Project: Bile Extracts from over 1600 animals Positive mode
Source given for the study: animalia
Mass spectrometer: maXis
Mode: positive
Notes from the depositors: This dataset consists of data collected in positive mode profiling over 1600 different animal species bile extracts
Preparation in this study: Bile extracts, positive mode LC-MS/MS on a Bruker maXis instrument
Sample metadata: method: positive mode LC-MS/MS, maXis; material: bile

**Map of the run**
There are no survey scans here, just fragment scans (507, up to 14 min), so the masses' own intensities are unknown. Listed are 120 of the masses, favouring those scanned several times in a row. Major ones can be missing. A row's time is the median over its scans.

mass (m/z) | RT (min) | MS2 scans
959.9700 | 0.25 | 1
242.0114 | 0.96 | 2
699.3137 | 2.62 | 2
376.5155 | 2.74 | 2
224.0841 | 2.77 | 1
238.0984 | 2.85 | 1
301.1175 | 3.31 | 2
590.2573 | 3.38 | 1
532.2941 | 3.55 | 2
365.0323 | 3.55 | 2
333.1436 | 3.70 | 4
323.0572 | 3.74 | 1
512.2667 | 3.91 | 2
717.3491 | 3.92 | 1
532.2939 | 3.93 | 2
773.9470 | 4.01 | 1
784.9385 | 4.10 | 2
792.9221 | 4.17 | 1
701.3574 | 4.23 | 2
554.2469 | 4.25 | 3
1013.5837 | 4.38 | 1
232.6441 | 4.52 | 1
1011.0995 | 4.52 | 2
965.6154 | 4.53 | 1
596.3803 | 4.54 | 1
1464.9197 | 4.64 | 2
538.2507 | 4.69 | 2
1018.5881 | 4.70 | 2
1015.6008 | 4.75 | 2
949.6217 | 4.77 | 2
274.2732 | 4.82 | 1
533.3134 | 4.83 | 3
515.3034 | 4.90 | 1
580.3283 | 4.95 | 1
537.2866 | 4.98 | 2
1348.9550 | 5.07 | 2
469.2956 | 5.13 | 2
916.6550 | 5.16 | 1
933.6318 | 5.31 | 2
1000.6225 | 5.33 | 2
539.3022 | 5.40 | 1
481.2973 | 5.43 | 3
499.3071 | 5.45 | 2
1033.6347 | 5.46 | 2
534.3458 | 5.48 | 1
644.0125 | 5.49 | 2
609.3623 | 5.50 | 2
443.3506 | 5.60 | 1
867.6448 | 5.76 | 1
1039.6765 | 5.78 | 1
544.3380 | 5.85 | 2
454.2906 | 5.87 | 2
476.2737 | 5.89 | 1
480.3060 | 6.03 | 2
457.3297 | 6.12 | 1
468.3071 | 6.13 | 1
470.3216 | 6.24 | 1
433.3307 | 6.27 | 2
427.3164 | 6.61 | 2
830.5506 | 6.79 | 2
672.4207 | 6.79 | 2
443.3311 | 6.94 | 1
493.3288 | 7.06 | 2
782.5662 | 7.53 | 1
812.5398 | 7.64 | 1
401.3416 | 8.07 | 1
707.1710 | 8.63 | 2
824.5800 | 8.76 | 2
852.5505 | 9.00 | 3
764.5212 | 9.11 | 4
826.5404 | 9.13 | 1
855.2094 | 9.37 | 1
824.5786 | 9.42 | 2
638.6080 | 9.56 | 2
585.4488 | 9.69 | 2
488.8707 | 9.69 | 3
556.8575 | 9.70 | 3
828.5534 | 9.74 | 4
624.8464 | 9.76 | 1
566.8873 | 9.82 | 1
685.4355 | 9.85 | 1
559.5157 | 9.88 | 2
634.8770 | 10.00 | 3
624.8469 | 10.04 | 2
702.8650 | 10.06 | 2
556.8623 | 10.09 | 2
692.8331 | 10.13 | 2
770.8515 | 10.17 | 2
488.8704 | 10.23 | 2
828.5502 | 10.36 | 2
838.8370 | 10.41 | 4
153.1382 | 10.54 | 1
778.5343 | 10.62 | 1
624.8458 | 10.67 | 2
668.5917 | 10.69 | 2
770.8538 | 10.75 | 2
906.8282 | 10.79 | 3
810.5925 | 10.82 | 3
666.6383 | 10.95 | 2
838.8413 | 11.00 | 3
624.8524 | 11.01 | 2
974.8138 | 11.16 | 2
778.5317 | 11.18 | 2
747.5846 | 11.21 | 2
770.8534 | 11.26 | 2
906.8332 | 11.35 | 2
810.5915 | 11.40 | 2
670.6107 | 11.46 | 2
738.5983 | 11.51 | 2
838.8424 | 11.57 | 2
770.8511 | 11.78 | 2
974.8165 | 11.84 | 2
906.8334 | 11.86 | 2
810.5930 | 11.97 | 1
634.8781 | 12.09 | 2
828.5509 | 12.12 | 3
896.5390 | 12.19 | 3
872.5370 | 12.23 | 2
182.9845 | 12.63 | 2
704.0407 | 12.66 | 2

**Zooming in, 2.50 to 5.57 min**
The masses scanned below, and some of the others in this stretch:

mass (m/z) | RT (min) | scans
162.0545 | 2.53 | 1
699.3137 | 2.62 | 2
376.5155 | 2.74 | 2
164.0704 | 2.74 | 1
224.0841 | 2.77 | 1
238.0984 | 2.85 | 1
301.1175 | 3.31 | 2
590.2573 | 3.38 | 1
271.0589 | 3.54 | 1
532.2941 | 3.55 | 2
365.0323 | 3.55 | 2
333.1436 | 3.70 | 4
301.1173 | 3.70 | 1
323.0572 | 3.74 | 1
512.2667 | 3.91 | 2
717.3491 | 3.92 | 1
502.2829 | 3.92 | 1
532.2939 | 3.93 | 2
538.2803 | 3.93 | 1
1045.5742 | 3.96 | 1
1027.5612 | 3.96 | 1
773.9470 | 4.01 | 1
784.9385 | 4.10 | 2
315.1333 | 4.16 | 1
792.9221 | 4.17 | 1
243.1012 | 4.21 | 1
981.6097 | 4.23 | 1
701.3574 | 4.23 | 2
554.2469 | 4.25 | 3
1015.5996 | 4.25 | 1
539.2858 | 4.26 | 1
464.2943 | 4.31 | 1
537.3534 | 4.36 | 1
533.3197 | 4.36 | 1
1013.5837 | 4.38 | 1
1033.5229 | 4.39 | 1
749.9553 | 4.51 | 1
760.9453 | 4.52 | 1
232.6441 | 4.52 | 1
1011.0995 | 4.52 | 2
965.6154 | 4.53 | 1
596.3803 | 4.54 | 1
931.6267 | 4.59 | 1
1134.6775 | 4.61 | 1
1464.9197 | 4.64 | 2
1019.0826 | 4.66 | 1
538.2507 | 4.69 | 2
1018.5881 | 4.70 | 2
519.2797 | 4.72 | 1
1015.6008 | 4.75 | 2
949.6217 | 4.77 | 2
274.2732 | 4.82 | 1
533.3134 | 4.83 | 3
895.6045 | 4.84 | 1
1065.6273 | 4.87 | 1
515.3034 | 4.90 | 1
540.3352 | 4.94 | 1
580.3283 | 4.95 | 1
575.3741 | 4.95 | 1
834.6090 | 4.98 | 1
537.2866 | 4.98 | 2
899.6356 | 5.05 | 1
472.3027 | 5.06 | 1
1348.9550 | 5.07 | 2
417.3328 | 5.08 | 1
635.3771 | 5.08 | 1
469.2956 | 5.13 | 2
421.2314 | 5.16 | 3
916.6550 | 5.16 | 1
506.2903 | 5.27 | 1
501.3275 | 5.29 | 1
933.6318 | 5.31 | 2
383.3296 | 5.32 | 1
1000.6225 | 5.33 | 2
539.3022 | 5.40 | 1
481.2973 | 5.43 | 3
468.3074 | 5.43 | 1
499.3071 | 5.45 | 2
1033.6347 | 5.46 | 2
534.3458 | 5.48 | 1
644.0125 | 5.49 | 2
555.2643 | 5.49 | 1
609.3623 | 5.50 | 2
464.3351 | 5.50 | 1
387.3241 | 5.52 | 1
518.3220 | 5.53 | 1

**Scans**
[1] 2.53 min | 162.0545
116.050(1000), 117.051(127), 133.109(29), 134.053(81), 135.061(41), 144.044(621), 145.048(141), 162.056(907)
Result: Likely formula C9H7NO2 ([M+H]+, ion C9H8NO2+). (p = 0.95).
Chance of each structure for C9H7NO2 [M+H]+: 2,4-Quinolinediol, Oc1cc(O)c2ccccc2n1, p=0.21; 2,8-Quinolinediol, O=c1ccc2cccc(O)c2[nH]1, p=0.06; quinoline-2,6-diol, Oc1ccc2nc(O)ccc2c1, p=0.04; 7-hydroxy-1H-quinolin-2-one, O=c1ccc2ccc(O)cc2[nH]1, p=0.04; not listed, p=0.65
Fragment ions: 162.056 precursor; 144.044 C9H6NO+; 116.050 C8H6N+

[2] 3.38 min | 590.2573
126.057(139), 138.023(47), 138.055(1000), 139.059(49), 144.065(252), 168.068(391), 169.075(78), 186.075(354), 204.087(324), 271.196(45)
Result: Composition C27H44NO11S+; not identified further. (p = 0.92). Likely class: Steroids and steroid derivatives.
Fragment ions: 204.087 C8H14NO5+; 186.075 C8H12NO4+; 168.068 C5H14NO3S+; 144.065 C6H10NO3+; 138.055 C7H8NO2+; 138.023 C3H8NO3S+

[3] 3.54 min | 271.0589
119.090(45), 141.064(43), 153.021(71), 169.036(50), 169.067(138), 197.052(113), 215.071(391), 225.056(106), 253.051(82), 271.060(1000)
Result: Composition C15H11O5+; not identified further. (p = 0.99). Likely class: Isoflavonoids.
Fragment ions: 271.060 precursor; 253.051 C15H9O4+; 225.056 C14H9O3+; 215.071 C13H11O3+

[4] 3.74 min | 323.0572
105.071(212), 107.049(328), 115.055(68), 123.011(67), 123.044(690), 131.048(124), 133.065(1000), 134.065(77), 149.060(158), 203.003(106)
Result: Likely formula C15H14O6S ([M+H]+, ion C15H15O6S+). (p = 0.94).
Chance of each structure for C15H14O6S [M+H]+: O=S(=O)(O)Oc1ccc(C2COc3cc(O)ccc3C2)cc1, p=0.31; not listed, p=0.69
Fragment ions: 203.003 C7H7O5S+; 149.060 C9H9O2+; 133.065 C9H9O+; 131.048 C9H7O+; 123.044 C7H7O2+; 123.011 C3H7O3S+; 115.055 C9H7+; 107.049 C7H7O+; 105.071 C8H9+

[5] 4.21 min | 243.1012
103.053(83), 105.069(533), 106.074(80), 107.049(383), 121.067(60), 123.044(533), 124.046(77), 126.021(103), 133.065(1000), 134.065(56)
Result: Likely formula C15H14O3 ([M+H]+, ion C15H15O3+). (p = 0.95). Likely class: Isoflavonoids.
Fragment ions: 133.065 C9H9O+; 123.044 C7H7O2+; 107.049 C7H7O+; 105.069 C8H9+; 103.053 C8H7+

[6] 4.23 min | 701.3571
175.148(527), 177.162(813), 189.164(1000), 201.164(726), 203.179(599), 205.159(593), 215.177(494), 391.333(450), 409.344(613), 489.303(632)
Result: No confident match or formula.

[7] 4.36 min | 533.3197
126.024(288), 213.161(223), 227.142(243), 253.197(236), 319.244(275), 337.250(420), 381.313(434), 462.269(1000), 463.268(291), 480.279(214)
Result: [M+NH4]+ of C26H45NO7S; a weak lead is Taurocholic acid, CC(CCC(=O)NCCS(=O)(=O)O)C1CCC2C3C(O)CC4CC(O)CCC4(C)C3CC(O)C12C or something close to it. (p = 0.59).
Fragment ions: 480.279 C26H42NO5S+; 463.268 C23H43O7S+; 462.269 C26H40NO4S+; 381.313 C22H41N2O3+; 227.142 C16H19O+; 213.161 C11H21N2O2+

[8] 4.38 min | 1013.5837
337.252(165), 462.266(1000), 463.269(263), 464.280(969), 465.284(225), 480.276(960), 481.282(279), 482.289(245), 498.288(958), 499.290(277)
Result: Tentative composition C52H89N2O13S2+. This ion alone may not settle the call. (p = 0.65)

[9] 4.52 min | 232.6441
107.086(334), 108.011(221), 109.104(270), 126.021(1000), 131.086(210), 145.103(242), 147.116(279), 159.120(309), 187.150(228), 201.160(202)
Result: Not annotated.

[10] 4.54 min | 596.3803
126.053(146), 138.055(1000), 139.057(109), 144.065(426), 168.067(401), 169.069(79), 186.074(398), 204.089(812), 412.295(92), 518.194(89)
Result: [M+H]+ of C32H53NO9; a weak lead is CC(=O)NC1C(OC2CC3C4CCC(C(C)CCC(=O)O)C4(C)CCC3C3(C)CCC(O)CC23)OC(CO)C(O)C1O or something close to it. (p = 0.52). Likely class: Steroids and steroid derivatives.
Chance of each structure for C32H53NO9 [M+H]+: CC(=O)NC1C(OC2CC3C4CCC(C(C)CCC(=O)O)C4(C)CCC3C3(C)CCC(O)CC23)OC(CO)C(O)C1O, p=0.11; CC(=O)NC1C(OC2CCC3(C)C(C2)CC(O)C2C3CCC3(C)C(C(C)CCC(=O)O)CCC23)OC(CO)C(O)C1O, p=0.08; CC(=O)NC1C(OC2CC3CC(O)CCC3(C)C3CCC4(C)C(C(C)CCC(=O)O)CCC4C23)OC(CO)C(O)C1O, p=0.05; CC(=O)NC1C(OC2CCC3(C)C(CCC4C3CC(O)C3(C)C(C(C)CCC(=O)O)CCC43)C2)OC(CO)C(O)C1O, p=0.05; CC(=O)NC1C(OC2CCC3(C)C(C2)C(O)CC2C4CCC(C(C)CCC(=O)O)C4(C)CCC23)OC(CO)C(O)C1O, p=0.04; not listed, p=0.67
Fragment ions: 186.074 C8H12NO4+; 168.067 C8H10NO3+; 144.065 C6H10NO3+; 138.055 C7H8NO2+; 126.053 C6H8NO2+

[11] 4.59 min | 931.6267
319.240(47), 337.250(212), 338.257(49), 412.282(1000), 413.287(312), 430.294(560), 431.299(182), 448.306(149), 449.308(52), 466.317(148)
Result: Composition C52H87N2O12+; not identified further. (p = 1.00). Likely class: Steroids and steroid derivatives.
Fragment ions: 466.317 C26H44NO6+; 448.306 C26H42NO5+; 430.294 C26H40NO4+; 412.282 C26H38NO3+

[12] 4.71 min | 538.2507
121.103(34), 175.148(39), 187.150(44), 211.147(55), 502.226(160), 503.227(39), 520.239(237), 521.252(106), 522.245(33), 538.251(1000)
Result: Mass differences fit H2O to 520.239. Candidate ion formulas, none certain: C30H37FN3O3S+, score 0.12; C27H35F3N3O5+, score 0.11.

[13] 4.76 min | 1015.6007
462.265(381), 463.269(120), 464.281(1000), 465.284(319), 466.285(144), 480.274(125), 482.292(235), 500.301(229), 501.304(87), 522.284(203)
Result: Tentative composition C54H88NaO16+. This ion alone may not settle the call. (p = 0.65)

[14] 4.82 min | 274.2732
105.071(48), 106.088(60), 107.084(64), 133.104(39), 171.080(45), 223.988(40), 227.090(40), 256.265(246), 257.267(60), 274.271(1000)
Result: Tentative composition C16H36NO2+.

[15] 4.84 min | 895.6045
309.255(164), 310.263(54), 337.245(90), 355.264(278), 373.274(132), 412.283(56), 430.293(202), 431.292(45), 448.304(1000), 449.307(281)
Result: Tentative composition C52H83N2O10+. (p = 0.84). Likely class: Steroids and steroid derivatives.
Fragment ions: 430.293 C26H40NO4+; 412.283 C26H38NO3+; 373.274 C24H37O3+; 355.264 C24H35O2+

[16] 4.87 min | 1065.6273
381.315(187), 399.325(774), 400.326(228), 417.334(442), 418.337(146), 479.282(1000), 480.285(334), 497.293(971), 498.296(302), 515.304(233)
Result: Composition C54H97O16S2+; not identified further. (p = 1.00). Likely class: Steroids and steroid derivatives.
Chance of each structure for C27H48O8S [2M+H]+: 5b-Cyprinol sulfate, CC(CCCC(CO)COS(=O)(=O)O)C1CCC2C3C(O)CC4CC(O)CCC4(C)C3CC(O)C12C, p=0.24; CC(CCCC(CO)COS(=O)(=O)O)C1CCC2C3C(O)CC4CC(O)CCC4(C)C3C(O)CC12C, p=0.07; CC(CCCC(C)(O)COS(=O)(=O)O)C1CCC2C3C(O)CC4CC(O)CCC4(C)C3CC(O)C12C, p=0.03; not listed, p=0.66
Fragment ions: 417.334 C27H45O3+

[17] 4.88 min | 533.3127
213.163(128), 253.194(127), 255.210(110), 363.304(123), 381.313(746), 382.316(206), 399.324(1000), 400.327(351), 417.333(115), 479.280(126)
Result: Composition C27H49O8S+; not identified further. Some main peaks are unassigned, so the spectrum may be mixed.

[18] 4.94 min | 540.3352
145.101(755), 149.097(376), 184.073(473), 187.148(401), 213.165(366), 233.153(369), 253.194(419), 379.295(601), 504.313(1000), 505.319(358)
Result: Mass differences fit 2 H2O to 504.313. Candidate ion formulas, none certain: C25H50NO11+, score 0.34; C29H50NO6S+, score 0.13. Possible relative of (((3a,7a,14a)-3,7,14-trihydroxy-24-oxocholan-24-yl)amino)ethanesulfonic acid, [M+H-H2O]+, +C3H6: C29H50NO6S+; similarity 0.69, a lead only.

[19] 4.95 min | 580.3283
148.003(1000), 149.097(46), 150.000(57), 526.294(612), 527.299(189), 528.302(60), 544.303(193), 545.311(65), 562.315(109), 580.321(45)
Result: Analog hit: (((3a,7a,14a)-3,7,14-trihydroxy-24-oxocholan-24-yl)amino)ethanesulfonic acid | CC(CCC(=O)NCCS(=O)(=O)O)C1CCC2(O)C3C(O)CC4CC(O)CCC4(C)C3CCC12C | [M+Na]+ | delta +42.0470 | +C3H6. Ion C29H51NNaO7S+, neutral C29H51NO7S. The scaffold is a hypothesis.
Fragment ions: 580.321 precursor; 562.315 C29H49NNaO6S+

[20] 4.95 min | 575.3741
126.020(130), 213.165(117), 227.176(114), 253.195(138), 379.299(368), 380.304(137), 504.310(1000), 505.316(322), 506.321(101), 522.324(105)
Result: Comes out with scan 19, and the two masses fit one molecule, C29H51NO7S, as [M+Na]+ there and [M+NH4]+ here. That would make the ion C29H55N2O7S+.
Chance of each structure for C29H51NO7S [M+NH4]+: CC(CCCC(C)C1CCC2C3C(O)CC4CC(O)CCC4(C)C3CC(O)C12C)C(=O)NCCS(=O)(=O)O, p=0.47; not listed, p=0.53
Fragment ions: 522.324 C29H48NO5S+; 253.195 C19H25+; 227.176 C12H23N2O2+; 126.020 C5H4NO3+

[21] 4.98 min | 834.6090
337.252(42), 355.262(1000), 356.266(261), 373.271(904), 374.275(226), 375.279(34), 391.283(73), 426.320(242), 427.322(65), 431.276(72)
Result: Composition C48H84NO10+; not identified further. (p = 0.97). Likely class: Steroids and steroid derivatives.
Fragment ions: 426.320 C24H44NO5+; 391.283 C24H39O4+; 373.271 C24H37O3+; 355.262 C24H35O2+; 337.252 C24H33O+

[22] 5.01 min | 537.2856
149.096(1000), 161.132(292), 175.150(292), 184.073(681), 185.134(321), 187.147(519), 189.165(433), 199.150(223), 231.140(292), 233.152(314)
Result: Candidate ion formulas, none certain: C29H45O7S+, score 0.24.

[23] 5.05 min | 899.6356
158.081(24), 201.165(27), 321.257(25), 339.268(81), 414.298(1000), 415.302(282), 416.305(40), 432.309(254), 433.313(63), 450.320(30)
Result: Composition C52H87N2O10+; not identified further. (p = 1.00). Likely class: Steroids and steroid derivatives.
Fragment ions: 432.309 C26H42NO4+; 414.298 C26H40NO3+; 339.268 C24H35O+

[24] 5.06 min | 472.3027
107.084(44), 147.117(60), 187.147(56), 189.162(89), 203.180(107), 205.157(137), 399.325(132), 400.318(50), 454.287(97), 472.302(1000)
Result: Likely glycodeoxycholic acid, CC(CCC(=O)NCC(=O)O)C1CCC2C3CCC4CC(O)CCC4(C)C3CC(O)C12C or a close isomer (C26H43NO5, [M+Na]+). (p = 0.89). Likely class: Steroids and steroid derivatives. This scan alone may not settle the call.
Chance of each structure for C26H43NO5 [M+Na]+: glycodeoxycholic acid, CC(CCC(=O)NCC(=O)O)C1CCC2C3CCC4CC(O)CCC4(C)C3CC(O)C12C, p=0.43; Glycoursodeoxycholic acid, CC(CCC(=O)NCC(=O)O)C1CCC2C3C(O)CC4CC(O)CCC4(C)C3CCC12C, p=0.06; CC(CCC(=O)NCC(=O)O)C1CCC2C3C(O)CC4CCCCC4(C)C3CC(O)C12C (in silico), p=0.03; not listed, p=0.48
Fragment ions: 472.302 precursor; 203.180 C15H23+; 147.117 C11H15+

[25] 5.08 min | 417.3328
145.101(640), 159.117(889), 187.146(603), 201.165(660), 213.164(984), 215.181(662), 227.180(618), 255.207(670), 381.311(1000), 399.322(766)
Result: Composition C27H45O3+; not identified further. (p = 1.00). Likely class: Steroids and steroid derivatives.
Fragment ions: 399.322 C27H43O2+; 381.311 C27H41O+; 227.180 C17H23+; 215.181 C16H23+; 213.164 C16H21+; 201.165 C15H21+; 159.117 C12H15+; 145.101 C11H13+

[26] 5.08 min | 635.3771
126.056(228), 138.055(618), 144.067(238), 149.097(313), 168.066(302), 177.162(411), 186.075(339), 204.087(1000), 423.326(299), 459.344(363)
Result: Likely formula C33H56O10 ([M+Na]+, ion C33H56NaO10+). (p = 0.85). Likely class: Steroids and steroid derivatives. This scan alone may not settle the call.
Chance of each structure for C33H56O10 [M+Na]+: cholestane-3,7,12,25-tetrol-3-glucuronide, CC(CCCC(C)(C)O)C1CCC2C3C(O)CC4CC(OC5OC(C(=O)O)C(O)C(O)C5O)CCC4(C)C3CC(O)C12C, p=0.14; CC(C)CC(CC(C)C1CCC2C3C(O)CC4CC(O)CCC4(C)C3CC(O)C12C)OC1OC(C(=O)O)C(O)C(O)C1O, p=0.03; not listed, p=0.83
Fragment ions: 459.344 C27H48NaO4+; 423.326 C27H44NaO2+; 149.097 C10H13O+

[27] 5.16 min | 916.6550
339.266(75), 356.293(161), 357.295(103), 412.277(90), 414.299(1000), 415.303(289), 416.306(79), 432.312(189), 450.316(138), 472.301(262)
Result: Tentative composition C52H90N3O10+. This ion alone may not settle the call. (p = 0.86).
Fragment ions: 432.312 C26H42NO4+

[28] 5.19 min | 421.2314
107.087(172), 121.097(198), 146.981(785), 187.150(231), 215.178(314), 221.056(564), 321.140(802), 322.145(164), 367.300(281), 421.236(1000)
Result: Composition C18H39NaO7P+; not identified further.

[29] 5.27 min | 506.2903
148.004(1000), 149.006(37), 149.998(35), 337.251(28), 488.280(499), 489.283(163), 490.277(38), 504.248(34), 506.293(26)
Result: Likely formula C26H45NO5S ([M+Na]+, ion C26H45NNaO5S+). (p = 0.99). Likely class: Steroids and steroid derivatives.
Chance of each structure for C26H45NO5S [M+Na]+: CC(CCC(=O)NCCS(=O)(=O)O)C1CCC2C3C(O)CC4CCCCC4(C)C3CCC12C, p=0.08; CC(CCC(=O)NCCS(=O)(=O)O)C1CCC2C3CCC4CC(O)CCC4(C)C3CC(C)C12, p=0.04; not listed, p=0.88
Fragment ions: 506.293 precursor; 488.280 C26H43NNaO4S+

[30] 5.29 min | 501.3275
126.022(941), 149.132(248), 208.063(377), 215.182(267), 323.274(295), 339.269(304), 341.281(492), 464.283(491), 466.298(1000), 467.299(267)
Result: Composition C27H46N2NaO5+; not identified further. This ion alone may not settle the call. (p = 0.92).
Fragment ions: 323.274 C24H35+; 149.132 C11H17+

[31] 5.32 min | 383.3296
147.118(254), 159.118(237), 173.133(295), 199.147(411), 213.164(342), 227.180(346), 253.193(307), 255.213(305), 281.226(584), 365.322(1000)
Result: Likely formula C27H46O3 ([M+H-2H2O]+, ion C27H43O+). (p = 0.77). Likely class: Steroids and steroid derivatives.
Chance of each structure for C27H46O3 [M+H-2H2O]+: CC(C)=CCCC(C)C1CCC2C3C(O)CC4CC(O)CCC4(C)C3CC(O)C12C, p=0.11; not listed, p=0.89
Fragment ions: 365.322 C27H41+; 281.226 C21H29+; 255.213 C19H27+; 253.193 C19H25+; 227.180 C17H23+; 213.164 C16H21+; 199.147 C15H19+; 173.133 C13H17+; 147.118 C11H15+

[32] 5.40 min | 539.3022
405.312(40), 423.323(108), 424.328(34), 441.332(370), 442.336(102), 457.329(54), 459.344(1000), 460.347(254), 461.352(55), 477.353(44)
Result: Likely formula C27H48O7S ([M+Na]+, ion C27H48NaO7S+). (p = 0.84). Likely class: Steroids and steroid derivatives.
Fragment ions: 459.344 C27H48NaO4+; 457.329 C27H46NaO4+; 441.332 C27H46NaO3+; 423.323 C24H48NaO2S+; 405.312 C24H46NaOS+

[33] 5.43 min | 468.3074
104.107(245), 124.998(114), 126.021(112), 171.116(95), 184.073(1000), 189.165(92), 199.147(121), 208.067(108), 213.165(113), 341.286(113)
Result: [M+H]+ of LPC 14:0, C22H46NO7P (rule-based lipid annotation). Branching and the place of the chain on the backbone are not determined.
Fragment ions: 213.165 C16H21+; 199.147 C15H19+; 189.165 C14H21+; 184.073 C5H15NO4P+; 171.116 C13H15+; 104.107 C5H14NO+

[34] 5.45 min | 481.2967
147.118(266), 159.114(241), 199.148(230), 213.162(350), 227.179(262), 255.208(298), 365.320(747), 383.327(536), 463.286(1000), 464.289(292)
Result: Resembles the [M+H-2H2O]+ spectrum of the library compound (CC(CCCC(C)(O)COS(=O)(=O)O)C1CCC2C3C(O)CC4CC(O)CCC4(C)C3CC(O)C12C, m/z 497.2931); the precursor differs by -O. Ion formula C27H45O5S+. The link is tentative.
Fragment ions: 463.286 C27H43O4S+; 383.327 C27H43O+; 365.320 C24H45S+; 255.208 C19H27+; 227.179 C17H23+; 213.162 C16H21+; 199.148 C15H19+; 147.118 C11H15+

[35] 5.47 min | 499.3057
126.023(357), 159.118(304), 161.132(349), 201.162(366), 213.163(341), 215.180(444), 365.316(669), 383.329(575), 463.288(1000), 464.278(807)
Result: Tentative composition C27H47O6S+. (p = 0.76). Likely class: Steroids and steroid derivatives.
Fragment ions: 463.288 C27H43O4S+; 215.180 C16H23+; 213.163 C16H21+; 201.162 C15H21+; 161.132 C12H17+; 159.118 C12H15+

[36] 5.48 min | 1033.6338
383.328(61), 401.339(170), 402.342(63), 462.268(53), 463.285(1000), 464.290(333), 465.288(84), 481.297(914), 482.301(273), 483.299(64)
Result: Tentative composition C54H97O14S2+. (p = 0.83). Likely class: Steroids and steroid derivatives.
Fragment ions: 401.339 C27H45O2+; 383.328 C27H43O+

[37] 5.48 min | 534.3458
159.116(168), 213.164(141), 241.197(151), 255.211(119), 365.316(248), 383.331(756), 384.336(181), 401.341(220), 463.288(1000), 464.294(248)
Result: Comes out with scan 32, and the two masses fit one molecule, C27H48O7S, as [M+Na]+ there and [M+NH4]+ here. That would make the ion C27H52NO7S+.
Fragment ions: 463.288 C27H43O4S+; 401.341 C24H49O2S+; 383.331 C24H47OS+; 213.164 C16H21+; 159.116 C12H15+

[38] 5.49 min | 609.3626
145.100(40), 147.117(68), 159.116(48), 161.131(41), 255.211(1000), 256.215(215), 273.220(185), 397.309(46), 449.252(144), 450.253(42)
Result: Likely formula C33H52O10 ([M+H]+, ion C33H53O10+). (p = 0.98). Likely class: Steroids and steroid derivatives.
Fragment ions: 449.252 C25H37O7+; 397.309 C27H41O2+; 273.220 C19H29O+; 255.211 C19H27+; 161.131 C12H17+; 159.116 C12H15+; 147.117 C11H15+

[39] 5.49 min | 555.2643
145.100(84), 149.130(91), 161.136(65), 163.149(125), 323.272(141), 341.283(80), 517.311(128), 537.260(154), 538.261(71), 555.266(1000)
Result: Low-mass fragments fit 163.149 C12H19+.

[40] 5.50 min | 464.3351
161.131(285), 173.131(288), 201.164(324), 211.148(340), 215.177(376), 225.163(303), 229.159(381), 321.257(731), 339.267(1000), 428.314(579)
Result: Putatively Ala-DCA (C27H45NO5, [M+H]+): C12(C)CCC(O)CC1CCC1C2CC(O)C2(C)C(C(C)CCC(=O)NC(C)C(=O)O)CCC12 Could also be CC(CCC(=O)NCCC(=O)O)C1CCC2C3CCC4CC(O)CCC4(C)C3CC(O)C12C.
Fragment ions: 428.314 C27H42NO3+; 339.267 C24H35O+; 321.257 C24H33+; 229.159 C16H21O+; 225.163 C17H21+; 215.177 C16H23+; 211.148 C16H19+; 201.164 C15H21+; 173.131 C13H17+; 161.131 C12H17+

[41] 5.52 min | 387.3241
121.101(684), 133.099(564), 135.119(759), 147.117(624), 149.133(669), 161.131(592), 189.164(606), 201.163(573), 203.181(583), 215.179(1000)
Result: Composition C26H43O2+; not identified further. (p = 1.00). Likely class: Steroids and steroid derivatives.
Chance of each structure: CC(O)C(O)CCC(C)C1CCC2C3C(O)CC4CC(O)CCC4(C)C3CCC12C as [M+H-2H2O]+ (in silico), p=0.08; CCC(=O)CCC(C)C1CCC2C3CC=C4CC(O)CCC4(C)C3CCC12C as [M+H]+, p=0.04; CC(CCC(O)CCO)C1CCC2C3C(O)CC4CC(O)CCC4(C)C3CCC12C as [M+H-2H2O]+ (in silico), p=0.04; CC(=O)CCCC(C)C1CCC2C3CC=C4CC(O)CCC4(C)C3CCC12C as [M+H]+, p=0.03; not listed, p=0.81
Fragment ions: 215.179 C16H23+; 203.181 C15H23+; 201.163 C15H21+; 189.164 C14H21+; 161.131 C12H17+; 149.133 C11H17+; 147.117 C11H15+; 133.099 C10H13+; 121.101 C9H13+

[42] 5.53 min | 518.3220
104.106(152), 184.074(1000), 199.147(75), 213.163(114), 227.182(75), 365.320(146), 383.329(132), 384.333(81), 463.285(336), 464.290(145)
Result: lysophosphatidylcholine; LPC 18:3; C26H48NO7P; [M+H]+. The chain is known only by its carbons and double bonds.
Fragment ions: 213.163 C16H21+; 199.147 C15H19+; 104.106 C5H14NO+

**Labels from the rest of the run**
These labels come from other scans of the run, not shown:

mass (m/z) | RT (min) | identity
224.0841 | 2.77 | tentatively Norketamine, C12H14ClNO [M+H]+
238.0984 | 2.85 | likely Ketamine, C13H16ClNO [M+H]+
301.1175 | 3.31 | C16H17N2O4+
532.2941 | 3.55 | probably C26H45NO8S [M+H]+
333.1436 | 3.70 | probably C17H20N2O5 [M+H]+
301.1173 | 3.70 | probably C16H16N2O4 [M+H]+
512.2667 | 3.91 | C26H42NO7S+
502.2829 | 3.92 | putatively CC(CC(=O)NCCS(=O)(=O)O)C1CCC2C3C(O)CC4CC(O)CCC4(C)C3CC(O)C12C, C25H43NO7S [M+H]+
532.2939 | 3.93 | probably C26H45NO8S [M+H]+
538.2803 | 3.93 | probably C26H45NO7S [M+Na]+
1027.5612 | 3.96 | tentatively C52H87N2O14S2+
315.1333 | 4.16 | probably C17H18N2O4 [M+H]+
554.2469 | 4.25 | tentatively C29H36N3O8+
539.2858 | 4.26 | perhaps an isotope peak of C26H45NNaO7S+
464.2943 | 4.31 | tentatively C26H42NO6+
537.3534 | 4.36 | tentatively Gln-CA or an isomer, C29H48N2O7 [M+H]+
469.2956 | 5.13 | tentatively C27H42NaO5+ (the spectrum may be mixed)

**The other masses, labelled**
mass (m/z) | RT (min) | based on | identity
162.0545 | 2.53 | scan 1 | probably C9H7NO2 [M+H]+
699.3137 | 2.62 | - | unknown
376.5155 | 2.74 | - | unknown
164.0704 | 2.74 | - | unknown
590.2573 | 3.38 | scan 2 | C27H44NO11S+
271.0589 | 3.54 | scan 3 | C15H11O5+
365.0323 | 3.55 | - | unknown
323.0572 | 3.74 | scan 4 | probably C15H14O6S [M+H]+
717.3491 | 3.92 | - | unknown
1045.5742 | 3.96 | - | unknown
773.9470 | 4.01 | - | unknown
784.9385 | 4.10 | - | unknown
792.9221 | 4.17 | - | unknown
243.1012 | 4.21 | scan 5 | probably C15H14O3 [M+H]+
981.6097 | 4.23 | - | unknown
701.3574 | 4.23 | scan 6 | unknown
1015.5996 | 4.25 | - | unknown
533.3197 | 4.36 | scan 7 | tentatively Taurocholic acid or an isomer, C26H45NO7S [M+NH4]+
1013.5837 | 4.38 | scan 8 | tentatively C52H89N2O13S2+
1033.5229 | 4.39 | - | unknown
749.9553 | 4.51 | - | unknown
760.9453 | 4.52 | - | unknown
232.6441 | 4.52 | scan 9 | unknown
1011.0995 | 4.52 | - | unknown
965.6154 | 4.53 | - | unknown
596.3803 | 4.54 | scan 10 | tentatively CC(=O)NC1C(OC2CC3C4CCC(C(C)CCC(=O)O)C4(C)CCC3C3(C)CCC(O)CC23)OC(CO)C(O)C1O or an isomer, C32H53NO9 [M+H]+
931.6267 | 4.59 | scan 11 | C52H87N2O12+
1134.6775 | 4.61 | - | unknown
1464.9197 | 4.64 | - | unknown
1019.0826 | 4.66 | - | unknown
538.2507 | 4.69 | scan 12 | unknown
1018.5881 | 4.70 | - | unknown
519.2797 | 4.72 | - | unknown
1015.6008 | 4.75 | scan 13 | tentatively C54H88NaO16+
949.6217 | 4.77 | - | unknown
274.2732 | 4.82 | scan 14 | tentatively C16H36NO2+
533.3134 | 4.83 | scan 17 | probably C27H49O8S+ (the spectrum may be mixed)
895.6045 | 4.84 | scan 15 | tentatively C52H83N2O10+
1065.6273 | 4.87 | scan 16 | C54H97O16S2+
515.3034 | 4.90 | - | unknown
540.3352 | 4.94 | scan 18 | unknown
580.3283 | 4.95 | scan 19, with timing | probably [M+Na]+ of the molecule that gives 575.3741 (C29H51NO7S)
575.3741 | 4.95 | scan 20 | probably C29H51NO7S [M+NH4]+
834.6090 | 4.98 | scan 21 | C48H84NO10+
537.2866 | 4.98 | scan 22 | unknown
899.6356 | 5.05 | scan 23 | C52H87N2O10+
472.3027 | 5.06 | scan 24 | likely glycodeoxycholic acid or an isomer, C26H43NO5 [M+Na]+
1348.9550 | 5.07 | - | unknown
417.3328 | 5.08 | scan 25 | C27H45O3+
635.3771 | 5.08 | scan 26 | probably C33H56O10 [M+Na]+
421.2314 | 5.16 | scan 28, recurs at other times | probably C18H39NaO7P+ (perhaps background, or a peak's tail)
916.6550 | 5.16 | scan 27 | tentatively C52H90N3O10+
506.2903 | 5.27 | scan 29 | probably C26H45NO5S [M+Na]+
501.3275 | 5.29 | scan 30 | probably C27H46N2NaO5+
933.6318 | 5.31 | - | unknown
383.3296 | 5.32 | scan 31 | probably C27H46O3 [M+H-2H2O]+
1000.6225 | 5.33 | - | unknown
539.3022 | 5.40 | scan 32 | probably C27H48O7S [M+Na]+
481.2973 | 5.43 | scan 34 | C27H45O5S+
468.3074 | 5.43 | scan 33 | LPC 14:0, C22H46NO7P [M+H]+
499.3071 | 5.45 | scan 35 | tentatively C27H47O6S+
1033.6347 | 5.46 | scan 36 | tentatively C54H97O14S2+
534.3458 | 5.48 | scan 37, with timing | probably [M+NH4]+ of the molecule that gives 539.3022 (C27H48O7S)
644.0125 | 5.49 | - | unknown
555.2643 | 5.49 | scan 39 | unknown
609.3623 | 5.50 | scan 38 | probably C33H52O10 [M+H]+
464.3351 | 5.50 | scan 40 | putatively Ala-DCA or an isomer, C27H45NO5 [M+H]+
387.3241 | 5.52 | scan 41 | C26H43O2+
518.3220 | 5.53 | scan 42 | LPC 18:3, C26H48NO7P [M+H]+

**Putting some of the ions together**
- At 4.95 min, 2 masses probably come from one molecule, C29H51NO7S: 575.3741 [M+NH4]+ and 580.3283 [M+Na]+.
- At 5.40 min, 2 masses probably come from one molecule, C27H48O7S: 539.3022 [M+Na]+ and 534.3458 [M+NH4]+.